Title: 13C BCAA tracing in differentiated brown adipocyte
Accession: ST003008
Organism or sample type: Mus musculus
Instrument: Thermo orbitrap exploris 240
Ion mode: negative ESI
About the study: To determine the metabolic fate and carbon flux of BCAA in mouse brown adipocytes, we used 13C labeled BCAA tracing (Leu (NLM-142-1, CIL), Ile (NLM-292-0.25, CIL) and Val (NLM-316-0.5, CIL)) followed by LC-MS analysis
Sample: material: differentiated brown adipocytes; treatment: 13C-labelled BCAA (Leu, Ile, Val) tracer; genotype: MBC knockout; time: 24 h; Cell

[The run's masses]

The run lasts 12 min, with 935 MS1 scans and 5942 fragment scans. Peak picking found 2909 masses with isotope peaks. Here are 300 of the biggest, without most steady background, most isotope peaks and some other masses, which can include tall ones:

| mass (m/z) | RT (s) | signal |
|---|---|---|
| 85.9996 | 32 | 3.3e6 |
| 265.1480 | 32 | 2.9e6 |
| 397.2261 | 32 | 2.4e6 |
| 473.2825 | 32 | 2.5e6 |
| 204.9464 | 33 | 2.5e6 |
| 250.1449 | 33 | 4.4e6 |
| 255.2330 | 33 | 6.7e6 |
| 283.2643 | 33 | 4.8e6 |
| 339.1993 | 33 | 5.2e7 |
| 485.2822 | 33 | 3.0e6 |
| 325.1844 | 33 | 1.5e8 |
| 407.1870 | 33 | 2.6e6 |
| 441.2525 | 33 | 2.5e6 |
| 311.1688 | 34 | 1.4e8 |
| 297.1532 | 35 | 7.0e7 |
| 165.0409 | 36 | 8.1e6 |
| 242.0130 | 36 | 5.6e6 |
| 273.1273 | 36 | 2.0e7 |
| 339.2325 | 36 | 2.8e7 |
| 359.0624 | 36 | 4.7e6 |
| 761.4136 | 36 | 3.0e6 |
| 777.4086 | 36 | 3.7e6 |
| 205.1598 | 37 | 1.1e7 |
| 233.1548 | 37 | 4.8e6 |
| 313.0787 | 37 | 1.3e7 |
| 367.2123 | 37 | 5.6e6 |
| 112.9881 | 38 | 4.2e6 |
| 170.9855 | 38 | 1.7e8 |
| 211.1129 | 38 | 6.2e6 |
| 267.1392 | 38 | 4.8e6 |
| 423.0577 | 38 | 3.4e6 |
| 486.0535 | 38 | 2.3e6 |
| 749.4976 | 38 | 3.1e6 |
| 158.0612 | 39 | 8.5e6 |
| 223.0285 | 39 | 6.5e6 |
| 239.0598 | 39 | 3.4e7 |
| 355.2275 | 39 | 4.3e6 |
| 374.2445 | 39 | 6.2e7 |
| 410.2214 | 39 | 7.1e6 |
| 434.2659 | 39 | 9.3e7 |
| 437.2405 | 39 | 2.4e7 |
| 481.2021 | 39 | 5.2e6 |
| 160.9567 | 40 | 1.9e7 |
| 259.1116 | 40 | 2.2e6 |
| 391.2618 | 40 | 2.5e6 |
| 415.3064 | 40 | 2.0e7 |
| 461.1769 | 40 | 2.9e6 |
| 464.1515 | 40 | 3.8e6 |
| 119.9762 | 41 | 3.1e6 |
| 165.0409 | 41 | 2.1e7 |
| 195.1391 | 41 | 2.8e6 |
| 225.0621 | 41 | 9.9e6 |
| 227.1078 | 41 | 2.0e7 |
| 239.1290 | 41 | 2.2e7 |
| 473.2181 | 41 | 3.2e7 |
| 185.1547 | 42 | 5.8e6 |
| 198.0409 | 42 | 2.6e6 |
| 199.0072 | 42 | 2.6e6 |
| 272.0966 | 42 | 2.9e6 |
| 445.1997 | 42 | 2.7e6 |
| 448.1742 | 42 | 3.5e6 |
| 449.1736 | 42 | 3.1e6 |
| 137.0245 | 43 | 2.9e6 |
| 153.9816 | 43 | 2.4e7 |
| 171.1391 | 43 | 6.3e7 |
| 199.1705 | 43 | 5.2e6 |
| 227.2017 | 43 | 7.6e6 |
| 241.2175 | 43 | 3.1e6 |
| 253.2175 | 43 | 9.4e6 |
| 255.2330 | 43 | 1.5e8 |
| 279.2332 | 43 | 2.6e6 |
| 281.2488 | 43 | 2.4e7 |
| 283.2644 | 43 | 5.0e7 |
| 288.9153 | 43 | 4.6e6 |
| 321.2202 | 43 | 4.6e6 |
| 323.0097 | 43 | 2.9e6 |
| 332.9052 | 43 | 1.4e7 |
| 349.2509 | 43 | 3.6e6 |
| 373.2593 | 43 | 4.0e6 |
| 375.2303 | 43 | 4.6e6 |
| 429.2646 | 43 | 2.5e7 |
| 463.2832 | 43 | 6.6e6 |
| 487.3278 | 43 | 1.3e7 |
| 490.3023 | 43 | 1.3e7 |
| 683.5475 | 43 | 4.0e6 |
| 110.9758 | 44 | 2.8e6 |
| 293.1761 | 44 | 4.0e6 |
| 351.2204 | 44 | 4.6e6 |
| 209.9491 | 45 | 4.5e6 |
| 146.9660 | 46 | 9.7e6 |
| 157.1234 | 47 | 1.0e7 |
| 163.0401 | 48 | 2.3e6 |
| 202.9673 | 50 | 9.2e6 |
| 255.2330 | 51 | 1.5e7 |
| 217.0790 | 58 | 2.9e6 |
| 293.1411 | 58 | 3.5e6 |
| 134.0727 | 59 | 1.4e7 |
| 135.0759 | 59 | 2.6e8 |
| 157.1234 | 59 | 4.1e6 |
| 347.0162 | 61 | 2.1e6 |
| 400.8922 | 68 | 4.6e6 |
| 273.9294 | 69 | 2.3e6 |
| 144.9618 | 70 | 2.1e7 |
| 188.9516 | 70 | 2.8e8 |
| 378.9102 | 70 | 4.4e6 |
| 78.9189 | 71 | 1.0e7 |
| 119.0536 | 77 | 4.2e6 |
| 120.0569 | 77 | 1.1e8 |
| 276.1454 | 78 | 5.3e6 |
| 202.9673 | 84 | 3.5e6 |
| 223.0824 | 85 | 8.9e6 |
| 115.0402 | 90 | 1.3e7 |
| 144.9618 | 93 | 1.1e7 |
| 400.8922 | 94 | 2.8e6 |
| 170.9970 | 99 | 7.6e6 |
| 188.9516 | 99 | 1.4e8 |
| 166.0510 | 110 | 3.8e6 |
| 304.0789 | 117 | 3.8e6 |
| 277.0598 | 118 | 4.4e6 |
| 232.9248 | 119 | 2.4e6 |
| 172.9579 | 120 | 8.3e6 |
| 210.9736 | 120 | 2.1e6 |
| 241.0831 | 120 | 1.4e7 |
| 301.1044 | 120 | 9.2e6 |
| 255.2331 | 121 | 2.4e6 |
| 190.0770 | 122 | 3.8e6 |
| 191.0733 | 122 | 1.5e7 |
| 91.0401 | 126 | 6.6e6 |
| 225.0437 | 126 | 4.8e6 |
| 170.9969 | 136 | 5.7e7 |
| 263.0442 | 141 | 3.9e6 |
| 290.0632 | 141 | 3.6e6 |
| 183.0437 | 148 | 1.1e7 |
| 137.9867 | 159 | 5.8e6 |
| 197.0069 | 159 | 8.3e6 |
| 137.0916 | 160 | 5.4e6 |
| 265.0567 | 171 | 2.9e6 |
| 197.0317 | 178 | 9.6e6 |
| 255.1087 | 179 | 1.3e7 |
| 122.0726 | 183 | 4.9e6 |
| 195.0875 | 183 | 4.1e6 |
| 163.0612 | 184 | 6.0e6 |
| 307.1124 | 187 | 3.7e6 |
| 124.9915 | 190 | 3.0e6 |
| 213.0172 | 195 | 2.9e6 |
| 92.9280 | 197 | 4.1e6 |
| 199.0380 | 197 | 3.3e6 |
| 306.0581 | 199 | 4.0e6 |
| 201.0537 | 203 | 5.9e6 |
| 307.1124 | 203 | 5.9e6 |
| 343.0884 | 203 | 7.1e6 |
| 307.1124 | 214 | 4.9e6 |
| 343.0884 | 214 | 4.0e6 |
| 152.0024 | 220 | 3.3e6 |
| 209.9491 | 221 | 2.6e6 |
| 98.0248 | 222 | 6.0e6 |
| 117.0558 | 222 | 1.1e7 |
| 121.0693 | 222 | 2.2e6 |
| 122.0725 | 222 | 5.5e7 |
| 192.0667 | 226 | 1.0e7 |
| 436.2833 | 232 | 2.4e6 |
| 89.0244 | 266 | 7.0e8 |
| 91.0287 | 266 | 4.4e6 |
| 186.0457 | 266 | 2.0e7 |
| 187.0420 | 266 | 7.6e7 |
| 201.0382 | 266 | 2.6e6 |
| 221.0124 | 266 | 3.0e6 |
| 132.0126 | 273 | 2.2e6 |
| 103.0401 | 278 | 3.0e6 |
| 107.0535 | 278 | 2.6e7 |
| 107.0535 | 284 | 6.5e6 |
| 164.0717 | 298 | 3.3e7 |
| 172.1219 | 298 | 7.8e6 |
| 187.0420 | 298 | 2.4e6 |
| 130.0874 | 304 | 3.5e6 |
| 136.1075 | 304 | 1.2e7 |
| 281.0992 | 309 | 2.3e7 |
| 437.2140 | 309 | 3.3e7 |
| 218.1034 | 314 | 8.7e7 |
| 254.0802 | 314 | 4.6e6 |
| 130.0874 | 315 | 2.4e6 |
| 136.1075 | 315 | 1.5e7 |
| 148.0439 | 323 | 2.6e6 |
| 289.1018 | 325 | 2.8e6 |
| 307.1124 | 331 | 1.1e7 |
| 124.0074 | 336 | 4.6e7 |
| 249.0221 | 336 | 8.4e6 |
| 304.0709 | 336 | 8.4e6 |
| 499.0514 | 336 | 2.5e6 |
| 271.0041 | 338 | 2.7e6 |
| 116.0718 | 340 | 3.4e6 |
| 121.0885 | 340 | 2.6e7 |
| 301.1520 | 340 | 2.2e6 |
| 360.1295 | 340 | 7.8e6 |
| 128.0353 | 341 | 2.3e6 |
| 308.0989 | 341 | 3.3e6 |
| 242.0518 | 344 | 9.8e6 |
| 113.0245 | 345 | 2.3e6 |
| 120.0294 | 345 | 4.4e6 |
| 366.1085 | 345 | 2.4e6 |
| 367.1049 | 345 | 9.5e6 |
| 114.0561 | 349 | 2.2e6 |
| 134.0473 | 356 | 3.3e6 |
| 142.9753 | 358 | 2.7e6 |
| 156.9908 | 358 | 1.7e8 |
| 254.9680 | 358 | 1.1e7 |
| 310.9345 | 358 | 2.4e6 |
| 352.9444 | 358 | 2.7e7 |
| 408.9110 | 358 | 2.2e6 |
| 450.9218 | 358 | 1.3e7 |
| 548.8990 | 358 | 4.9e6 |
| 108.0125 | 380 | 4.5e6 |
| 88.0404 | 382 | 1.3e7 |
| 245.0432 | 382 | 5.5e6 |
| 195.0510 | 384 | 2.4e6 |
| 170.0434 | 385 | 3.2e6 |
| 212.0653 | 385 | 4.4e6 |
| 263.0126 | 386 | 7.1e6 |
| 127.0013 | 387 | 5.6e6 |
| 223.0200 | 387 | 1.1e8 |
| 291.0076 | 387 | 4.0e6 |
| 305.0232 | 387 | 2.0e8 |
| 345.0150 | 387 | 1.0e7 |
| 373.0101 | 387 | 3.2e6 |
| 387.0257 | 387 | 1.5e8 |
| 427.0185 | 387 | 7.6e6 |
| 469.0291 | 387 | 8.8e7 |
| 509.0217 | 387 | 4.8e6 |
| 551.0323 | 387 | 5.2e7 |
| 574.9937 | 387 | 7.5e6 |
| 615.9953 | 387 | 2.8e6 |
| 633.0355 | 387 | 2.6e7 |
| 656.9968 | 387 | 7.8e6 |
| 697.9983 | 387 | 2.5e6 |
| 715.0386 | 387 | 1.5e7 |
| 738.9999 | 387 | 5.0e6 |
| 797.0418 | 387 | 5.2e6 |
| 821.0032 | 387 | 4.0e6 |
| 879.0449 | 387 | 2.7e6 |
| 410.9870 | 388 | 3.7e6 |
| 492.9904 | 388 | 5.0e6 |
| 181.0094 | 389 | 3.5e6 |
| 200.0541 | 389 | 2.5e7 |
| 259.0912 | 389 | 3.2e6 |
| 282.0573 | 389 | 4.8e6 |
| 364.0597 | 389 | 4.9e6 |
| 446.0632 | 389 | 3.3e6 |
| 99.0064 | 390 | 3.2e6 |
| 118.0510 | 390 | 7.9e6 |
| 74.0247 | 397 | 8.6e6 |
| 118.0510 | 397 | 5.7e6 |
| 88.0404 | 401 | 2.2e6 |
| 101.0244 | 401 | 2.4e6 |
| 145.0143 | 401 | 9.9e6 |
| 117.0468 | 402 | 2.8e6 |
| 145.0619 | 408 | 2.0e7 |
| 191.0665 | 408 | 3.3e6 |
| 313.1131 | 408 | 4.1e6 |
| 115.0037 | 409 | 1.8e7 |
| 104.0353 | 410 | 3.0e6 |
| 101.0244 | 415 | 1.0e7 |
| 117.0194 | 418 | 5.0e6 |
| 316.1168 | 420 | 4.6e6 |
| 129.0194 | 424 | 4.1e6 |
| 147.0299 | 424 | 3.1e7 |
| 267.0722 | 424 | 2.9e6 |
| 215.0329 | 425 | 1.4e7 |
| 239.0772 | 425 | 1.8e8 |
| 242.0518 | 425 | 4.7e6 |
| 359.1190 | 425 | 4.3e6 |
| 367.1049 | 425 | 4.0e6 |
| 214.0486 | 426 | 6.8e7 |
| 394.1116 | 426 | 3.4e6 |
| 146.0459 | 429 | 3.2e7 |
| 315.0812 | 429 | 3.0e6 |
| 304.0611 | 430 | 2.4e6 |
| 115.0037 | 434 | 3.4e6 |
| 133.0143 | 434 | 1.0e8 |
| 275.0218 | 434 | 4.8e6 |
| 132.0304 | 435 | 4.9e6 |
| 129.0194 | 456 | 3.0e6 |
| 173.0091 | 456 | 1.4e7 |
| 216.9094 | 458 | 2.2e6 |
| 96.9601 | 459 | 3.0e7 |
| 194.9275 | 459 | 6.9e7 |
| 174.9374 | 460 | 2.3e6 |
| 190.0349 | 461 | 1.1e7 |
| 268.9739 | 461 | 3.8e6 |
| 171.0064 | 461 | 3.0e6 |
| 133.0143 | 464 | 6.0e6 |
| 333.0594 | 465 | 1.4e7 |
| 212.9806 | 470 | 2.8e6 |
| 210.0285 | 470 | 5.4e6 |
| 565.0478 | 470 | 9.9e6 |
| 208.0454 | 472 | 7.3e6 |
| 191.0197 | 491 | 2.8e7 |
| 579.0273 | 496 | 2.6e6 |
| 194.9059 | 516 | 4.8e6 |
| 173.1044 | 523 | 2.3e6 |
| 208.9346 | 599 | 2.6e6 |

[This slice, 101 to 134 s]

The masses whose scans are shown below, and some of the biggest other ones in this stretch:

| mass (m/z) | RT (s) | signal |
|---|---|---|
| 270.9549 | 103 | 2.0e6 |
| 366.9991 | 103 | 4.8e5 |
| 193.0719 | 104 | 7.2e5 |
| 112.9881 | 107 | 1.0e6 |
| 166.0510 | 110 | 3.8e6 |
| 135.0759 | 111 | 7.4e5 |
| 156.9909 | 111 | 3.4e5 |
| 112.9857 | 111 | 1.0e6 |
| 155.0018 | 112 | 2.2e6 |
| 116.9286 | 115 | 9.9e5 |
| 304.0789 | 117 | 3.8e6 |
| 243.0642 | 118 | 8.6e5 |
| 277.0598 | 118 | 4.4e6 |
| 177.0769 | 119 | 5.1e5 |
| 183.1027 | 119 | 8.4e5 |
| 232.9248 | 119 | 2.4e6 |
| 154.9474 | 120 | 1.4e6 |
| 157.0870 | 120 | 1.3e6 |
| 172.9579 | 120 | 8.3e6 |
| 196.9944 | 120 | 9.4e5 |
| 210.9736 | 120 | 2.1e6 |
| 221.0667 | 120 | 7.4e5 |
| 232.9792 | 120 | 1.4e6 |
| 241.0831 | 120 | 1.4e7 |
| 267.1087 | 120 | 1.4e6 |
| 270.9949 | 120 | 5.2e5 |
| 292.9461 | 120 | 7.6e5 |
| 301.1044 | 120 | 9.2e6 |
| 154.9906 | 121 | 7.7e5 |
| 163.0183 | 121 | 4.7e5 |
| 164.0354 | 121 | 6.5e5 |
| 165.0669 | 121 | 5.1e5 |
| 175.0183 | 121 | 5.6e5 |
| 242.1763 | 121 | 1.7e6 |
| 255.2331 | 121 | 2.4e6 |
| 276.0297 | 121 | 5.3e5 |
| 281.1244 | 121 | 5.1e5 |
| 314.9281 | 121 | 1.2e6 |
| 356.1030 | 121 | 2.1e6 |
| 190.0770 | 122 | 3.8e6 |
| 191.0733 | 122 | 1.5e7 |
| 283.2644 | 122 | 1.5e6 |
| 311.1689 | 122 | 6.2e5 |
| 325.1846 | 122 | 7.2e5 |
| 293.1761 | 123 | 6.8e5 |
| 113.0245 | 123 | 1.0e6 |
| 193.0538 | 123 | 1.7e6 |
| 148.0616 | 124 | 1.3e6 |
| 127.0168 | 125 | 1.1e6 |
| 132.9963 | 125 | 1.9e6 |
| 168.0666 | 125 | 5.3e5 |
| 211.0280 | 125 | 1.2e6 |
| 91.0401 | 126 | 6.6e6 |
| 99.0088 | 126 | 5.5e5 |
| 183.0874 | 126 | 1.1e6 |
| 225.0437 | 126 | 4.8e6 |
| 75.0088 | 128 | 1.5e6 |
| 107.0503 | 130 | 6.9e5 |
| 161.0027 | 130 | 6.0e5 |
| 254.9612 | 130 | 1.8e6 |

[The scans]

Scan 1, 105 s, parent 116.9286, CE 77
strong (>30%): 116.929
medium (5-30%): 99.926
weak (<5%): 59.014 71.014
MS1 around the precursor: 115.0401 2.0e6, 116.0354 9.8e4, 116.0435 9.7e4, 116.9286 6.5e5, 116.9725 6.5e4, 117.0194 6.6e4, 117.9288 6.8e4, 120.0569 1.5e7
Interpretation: Not annotated.

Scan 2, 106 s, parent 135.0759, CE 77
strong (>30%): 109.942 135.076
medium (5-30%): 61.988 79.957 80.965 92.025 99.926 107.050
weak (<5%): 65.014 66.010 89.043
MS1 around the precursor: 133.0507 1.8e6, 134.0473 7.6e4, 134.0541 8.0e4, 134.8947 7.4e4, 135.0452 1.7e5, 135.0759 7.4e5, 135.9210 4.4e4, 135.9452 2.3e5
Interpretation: Unknown.

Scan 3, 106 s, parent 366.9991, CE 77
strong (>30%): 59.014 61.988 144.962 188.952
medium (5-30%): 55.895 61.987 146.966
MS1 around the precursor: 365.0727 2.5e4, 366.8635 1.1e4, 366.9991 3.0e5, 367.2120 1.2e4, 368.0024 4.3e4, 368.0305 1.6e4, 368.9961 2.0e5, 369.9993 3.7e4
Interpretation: Likely inorganic or metal-containing ion. Estimated probability 0.65.

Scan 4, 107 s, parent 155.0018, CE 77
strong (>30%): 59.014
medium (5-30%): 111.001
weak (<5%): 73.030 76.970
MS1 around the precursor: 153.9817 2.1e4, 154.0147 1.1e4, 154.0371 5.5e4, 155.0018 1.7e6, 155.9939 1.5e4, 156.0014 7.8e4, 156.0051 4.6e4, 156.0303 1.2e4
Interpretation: Ion formula probably C3H7O5S-. This scan alone may not settle the call. Estimated probability 0.87.
Fragment ions:
59.014 = C2H3O2-

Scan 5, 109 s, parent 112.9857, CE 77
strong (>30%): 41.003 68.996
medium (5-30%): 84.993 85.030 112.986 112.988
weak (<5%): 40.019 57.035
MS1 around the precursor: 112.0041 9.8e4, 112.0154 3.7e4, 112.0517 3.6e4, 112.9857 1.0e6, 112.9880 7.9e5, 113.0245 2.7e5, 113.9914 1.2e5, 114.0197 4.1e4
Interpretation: Neutral losses: CO2 to 68.996. Small ions: 41.003 C2HO-. The spectrum may be mixed.

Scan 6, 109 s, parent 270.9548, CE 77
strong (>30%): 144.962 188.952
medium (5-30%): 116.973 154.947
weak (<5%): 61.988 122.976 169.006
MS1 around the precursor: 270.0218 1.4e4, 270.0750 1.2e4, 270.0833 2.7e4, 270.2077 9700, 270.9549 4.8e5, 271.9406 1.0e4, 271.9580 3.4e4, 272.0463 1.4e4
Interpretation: Likely inorganic or metal-containing ion. Estimated probability 0.80.

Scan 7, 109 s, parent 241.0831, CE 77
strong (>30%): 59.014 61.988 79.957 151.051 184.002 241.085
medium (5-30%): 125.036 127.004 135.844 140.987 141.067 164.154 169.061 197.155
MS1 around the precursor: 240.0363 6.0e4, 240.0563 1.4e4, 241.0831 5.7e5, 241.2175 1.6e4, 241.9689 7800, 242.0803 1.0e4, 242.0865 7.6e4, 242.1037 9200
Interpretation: Small ions: 141.067 C6H9N2O2-, 127.004 C5H3O4-, 125.036 C5H5N2O2-, 59.014 C2H3O2-.

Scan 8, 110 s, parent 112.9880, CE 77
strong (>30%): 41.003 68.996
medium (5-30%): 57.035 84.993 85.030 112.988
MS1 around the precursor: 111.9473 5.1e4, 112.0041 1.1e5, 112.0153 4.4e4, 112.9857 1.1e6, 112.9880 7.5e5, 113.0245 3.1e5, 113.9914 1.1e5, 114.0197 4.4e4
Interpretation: Likely formula C4H2O4 ([M-H]-, ion C4HO4-). The spectrum may be mixed.

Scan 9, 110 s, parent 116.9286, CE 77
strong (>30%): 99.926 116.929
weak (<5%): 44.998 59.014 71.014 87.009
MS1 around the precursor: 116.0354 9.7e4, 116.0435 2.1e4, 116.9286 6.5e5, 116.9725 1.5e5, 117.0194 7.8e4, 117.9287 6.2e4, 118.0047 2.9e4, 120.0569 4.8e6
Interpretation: No annotation.

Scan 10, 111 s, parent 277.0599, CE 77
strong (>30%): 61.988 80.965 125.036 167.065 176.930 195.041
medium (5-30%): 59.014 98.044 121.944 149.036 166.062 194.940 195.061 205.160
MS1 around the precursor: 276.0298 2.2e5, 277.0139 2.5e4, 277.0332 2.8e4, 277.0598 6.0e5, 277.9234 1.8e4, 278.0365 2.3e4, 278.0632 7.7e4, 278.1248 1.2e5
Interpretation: Ion formula C10H14ClN2O5-; adduct and structure open. Another ion of the same compound would help confirm this. Some main peaks are unassigned, so the spectrum may be mixed.

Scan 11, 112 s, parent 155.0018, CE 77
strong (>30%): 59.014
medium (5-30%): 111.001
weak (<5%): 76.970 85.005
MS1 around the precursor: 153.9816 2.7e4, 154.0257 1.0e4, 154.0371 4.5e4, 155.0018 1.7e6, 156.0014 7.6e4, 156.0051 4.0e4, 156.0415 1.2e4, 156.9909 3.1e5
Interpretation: Ion formula probably C3H7O5S-. This scan alone may not settle the call. Estimated probability 0.87.
Fragment ions:
59.014 = C2H3O2-

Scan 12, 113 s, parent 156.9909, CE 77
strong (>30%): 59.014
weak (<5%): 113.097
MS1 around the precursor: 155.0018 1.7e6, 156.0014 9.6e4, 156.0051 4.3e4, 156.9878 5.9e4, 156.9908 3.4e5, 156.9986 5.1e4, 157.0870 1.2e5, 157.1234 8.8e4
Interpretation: Neutral losses: H3PO4 to 59.014. Small ions: 59.014 C2H3O2-. The spectrum may be mixed.

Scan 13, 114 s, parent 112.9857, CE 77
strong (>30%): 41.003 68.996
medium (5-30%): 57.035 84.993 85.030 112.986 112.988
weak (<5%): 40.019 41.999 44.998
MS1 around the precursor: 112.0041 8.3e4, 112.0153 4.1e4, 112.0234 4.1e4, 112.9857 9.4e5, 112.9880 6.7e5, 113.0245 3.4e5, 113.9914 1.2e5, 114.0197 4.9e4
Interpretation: Neutral losses: CO2 to 68.996. Small ions: 41.003 C2HO-. The spectrum may be mixed.

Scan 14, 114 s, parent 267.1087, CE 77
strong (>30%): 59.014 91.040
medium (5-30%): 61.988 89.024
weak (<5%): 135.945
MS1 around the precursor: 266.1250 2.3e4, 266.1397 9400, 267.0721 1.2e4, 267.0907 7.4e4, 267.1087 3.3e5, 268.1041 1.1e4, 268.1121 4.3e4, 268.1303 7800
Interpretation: Ion formula probably C10H19O8-. Estimated probability 0.67.
Fragment ions:
59.014 = C2H3O2-
89.024 = C3H5O3-
91.040 = C3H7O3-

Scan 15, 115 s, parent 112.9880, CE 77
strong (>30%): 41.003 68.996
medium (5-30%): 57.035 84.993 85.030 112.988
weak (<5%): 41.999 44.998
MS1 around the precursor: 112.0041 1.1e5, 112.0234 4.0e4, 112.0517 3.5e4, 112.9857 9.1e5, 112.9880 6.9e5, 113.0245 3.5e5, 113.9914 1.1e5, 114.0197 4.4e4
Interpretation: Likely formula C4H2O4 ([M-H]-, ion C4HO4-). The spectrum may be mixed.

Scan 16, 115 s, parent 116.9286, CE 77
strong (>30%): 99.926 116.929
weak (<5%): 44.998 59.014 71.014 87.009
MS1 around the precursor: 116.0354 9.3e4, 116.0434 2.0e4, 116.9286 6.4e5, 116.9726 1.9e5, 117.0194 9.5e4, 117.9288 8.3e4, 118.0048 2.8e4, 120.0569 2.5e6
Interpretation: Not annotated.

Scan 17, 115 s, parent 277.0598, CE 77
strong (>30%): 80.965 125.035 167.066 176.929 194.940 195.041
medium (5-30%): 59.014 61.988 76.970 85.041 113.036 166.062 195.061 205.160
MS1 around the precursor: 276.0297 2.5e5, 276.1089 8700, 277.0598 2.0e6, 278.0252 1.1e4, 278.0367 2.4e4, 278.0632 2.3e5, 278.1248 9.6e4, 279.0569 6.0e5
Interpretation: Ion formula C10H14ClN2O5-; adduct and structure open. Another ion of the same compound would help confirm this. Some main peaks are unassigned, so the spectrum may be mixed.

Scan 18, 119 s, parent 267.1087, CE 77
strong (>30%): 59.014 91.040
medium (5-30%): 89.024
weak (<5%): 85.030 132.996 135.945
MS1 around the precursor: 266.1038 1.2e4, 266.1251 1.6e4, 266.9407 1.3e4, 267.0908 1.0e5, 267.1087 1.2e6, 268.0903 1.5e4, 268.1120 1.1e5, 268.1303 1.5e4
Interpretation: Ion formula probably C10H19O8-. Estimated probability 0.67.
Fragment ions:
59.014 = C2H3O2-
89.024 = C3H5O3-
91.040 = C3H7O3-

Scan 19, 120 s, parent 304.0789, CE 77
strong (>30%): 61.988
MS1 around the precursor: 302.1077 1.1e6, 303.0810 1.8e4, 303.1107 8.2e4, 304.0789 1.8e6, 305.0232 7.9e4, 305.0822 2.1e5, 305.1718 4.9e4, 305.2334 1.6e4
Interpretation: Formula only (level 4): ion C10H14N3O8-; adduct uncertain.

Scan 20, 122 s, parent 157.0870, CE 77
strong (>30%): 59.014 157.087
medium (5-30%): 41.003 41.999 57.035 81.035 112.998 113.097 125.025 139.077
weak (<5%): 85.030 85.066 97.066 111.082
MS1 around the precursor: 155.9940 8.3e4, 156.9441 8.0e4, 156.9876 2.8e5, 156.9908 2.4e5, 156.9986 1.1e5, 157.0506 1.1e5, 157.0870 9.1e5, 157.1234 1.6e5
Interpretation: Likely formula C8H14O3 ([M-H]-, ion C8H13O3-). Estimated probability 0.94.
Fragment ions:
41.003 = C2HO-
57.035 = C3H5O-
59.014 = C2H3O2-
81.035 = C5H5O-
85.066 = C5H9O-
97.066 = C6H9O-
113.097 = C7H13O-
139.077 = C8H11O2-
157.087 = C8H13O3- precursor

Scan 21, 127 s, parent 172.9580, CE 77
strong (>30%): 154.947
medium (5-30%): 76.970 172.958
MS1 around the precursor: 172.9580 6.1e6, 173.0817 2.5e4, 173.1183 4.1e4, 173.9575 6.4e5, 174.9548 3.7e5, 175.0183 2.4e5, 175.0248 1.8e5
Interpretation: Likely inorganic or metal-containing ion. Estimated probability 0.80.

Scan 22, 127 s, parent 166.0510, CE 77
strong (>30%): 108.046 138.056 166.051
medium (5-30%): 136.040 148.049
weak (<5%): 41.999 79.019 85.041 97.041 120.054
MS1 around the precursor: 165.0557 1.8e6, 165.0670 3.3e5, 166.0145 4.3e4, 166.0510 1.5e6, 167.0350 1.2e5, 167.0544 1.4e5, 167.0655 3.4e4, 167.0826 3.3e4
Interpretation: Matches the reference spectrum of Pyridoxal. Formula C8H9NO3, ion [M-H]-, structure c1(C)ncc(CO)c(C=O)c1O. Class: Organoheterocyclic compounds / Pyridines and derivatives.
Fragment ions:
79.019 = C5H3O-
108.046 = C6H6NO-
136.040 = C7H6NO2-
138.056 = C7H8NO2-
166.051 = C8H8NO3- precursor

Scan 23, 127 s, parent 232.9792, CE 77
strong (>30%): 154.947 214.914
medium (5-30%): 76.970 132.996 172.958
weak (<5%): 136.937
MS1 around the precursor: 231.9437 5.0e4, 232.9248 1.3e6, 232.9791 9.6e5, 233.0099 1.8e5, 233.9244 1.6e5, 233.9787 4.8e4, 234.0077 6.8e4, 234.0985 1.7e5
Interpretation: Likely inorganic or metal-containing ion. Estimated probability 0.80. The spectrum may be mixed.

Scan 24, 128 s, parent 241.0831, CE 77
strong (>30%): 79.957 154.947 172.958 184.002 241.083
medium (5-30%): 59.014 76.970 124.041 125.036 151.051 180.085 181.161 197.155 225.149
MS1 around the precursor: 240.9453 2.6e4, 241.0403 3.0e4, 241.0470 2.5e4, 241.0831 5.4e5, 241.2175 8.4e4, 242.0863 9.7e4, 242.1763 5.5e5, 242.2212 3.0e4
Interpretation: Ion formula C10H13N2O5-; adduct and structure open.

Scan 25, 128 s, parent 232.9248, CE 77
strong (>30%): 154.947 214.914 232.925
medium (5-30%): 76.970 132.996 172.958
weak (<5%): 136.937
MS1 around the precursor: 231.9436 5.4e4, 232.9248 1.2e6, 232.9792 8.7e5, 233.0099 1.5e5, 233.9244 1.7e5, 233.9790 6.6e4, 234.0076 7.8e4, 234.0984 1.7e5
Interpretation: Likely inorganic or metal-containing ion. Estimated probability 0.80.

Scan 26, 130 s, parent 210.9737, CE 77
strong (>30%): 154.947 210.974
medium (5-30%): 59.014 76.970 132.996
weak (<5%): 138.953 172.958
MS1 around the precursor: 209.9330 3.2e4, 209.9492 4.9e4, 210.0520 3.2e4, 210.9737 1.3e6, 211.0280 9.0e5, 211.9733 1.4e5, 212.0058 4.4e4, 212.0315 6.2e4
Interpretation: Likely inorganic or metal-containing ion. Estimated probability 0.80.

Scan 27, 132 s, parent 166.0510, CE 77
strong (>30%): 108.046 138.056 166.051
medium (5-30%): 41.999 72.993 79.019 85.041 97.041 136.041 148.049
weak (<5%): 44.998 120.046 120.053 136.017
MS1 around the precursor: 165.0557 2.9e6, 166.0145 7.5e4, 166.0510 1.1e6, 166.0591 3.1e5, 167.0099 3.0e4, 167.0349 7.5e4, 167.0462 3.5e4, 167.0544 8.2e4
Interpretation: Level 3: C8H9NO3 | [M-H]- | Pyridoxal or isomer | OCc1cnc(C)c(O)c1C=O.
Fragment ions:
79.019 = C5H3O-
108.046 = C6H6NO-
120.046 = C7H6NO-
136.041 = C7H6NO2-
138.056 = C7H8NO2-
166.051 = C8H8NO3- precursor

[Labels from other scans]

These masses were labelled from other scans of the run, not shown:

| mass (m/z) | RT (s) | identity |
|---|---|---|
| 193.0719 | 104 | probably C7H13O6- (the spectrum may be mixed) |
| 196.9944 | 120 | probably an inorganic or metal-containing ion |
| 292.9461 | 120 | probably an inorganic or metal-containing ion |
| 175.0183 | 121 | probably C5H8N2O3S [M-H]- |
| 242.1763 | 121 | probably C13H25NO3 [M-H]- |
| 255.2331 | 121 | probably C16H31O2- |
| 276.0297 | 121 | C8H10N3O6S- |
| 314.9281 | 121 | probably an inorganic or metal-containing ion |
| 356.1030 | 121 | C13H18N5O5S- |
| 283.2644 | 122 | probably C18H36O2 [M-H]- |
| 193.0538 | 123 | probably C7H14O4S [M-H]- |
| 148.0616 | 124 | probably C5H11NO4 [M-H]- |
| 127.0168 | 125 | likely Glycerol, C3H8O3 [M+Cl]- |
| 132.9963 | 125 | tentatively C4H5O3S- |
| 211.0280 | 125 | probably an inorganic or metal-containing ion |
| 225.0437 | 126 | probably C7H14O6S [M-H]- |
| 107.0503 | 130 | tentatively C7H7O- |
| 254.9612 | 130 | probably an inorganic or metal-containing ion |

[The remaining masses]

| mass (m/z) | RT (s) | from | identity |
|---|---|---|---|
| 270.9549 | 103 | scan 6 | probably an inorganic or metal-containing ion |
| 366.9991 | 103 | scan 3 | probably an inorganic or metal-containing ion |
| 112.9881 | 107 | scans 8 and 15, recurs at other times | probably C4H2O4 [M-H]- (the spectrum may be mixed) (perhaps background, or a peak's tail) |
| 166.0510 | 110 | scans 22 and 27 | putatively Pyridoxal, C8H9NO3 [M-H]- |
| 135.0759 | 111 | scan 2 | not assigned |
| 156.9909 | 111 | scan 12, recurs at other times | not assigned (perhaps background, or a peak's tail) |
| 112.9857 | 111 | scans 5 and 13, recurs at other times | not assigned (perhaps background, or a peak's tail) |
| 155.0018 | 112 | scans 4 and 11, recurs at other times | tentatively C3H7O5S- (perhaps background, or a peak's tail) |
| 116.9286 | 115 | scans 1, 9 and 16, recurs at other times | not assigned (perhaps background, or a peak's tail) |
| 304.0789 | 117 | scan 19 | C10H14N3O8- |
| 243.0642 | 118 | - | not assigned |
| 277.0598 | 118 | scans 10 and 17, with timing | probably [M+Cl]- of the molecule that gives 241.0831 (C10H14N2O5) |
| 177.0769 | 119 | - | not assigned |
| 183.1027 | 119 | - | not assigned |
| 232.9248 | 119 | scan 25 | probably an inorganic or metal-containing ion |
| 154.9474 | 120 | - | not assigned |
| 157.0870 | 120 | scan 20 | probably C8H14O3 [M-H]- |
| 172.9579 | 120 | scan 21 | probably an inorganic or metal-containing ion |
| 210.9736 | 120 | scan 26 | probably an inorganic or metal-containing ion |
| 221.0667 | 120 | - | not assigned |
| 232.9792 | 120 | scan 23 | probably an inorganic or metal-containing ion |
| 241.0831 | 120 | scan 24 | probably C10H13N2O5-, which with 301.1044 and 277.0598 fits [M-H]- of C10H14N2O5 |
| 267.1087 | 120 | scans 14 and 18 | tentatively C10H19O8- |
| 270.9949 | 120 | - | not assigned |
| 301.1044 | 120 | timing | probably [M+CH3COO]- of the molecule that gives 241.0831 (C10H14N2O5) |
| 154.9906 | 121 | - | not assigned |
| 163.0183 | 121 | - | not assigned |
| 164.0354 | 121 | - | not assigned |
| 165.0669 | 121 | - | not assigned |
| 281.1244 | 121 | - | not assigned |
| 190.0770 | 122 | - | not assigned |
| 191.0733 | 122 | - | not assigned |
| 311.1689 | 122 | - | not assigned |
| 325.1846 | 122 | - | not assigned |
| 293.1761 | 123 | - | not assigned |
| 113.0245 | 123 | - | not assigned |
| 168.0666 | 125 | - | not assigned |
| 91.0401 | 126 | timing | probably [M-H]- of the molecule that gives 127.0168 (likely Glycerol) |
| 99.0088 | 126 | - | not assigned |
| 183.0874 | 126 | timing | probably [2M-H]- of the molecule that gives 127.0168 (likely Glycerol) |
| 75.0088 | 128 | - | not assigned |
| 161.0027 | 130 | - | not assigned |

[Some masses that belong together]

- At 120 s, 3 masses probably come from one molecule, C10H14N2O5: 241.0831 [M-H]-, 301.1044 [M+CH3COO]- and 277.0598 [M+Cl]-.
- At 125 s, 3 masses probably come from one molecule, likely Glycerol (C3H8O3): 127.0168 [M+Cl]-, 91.0401 [M-H]- and 183.0874 [2M-H]-.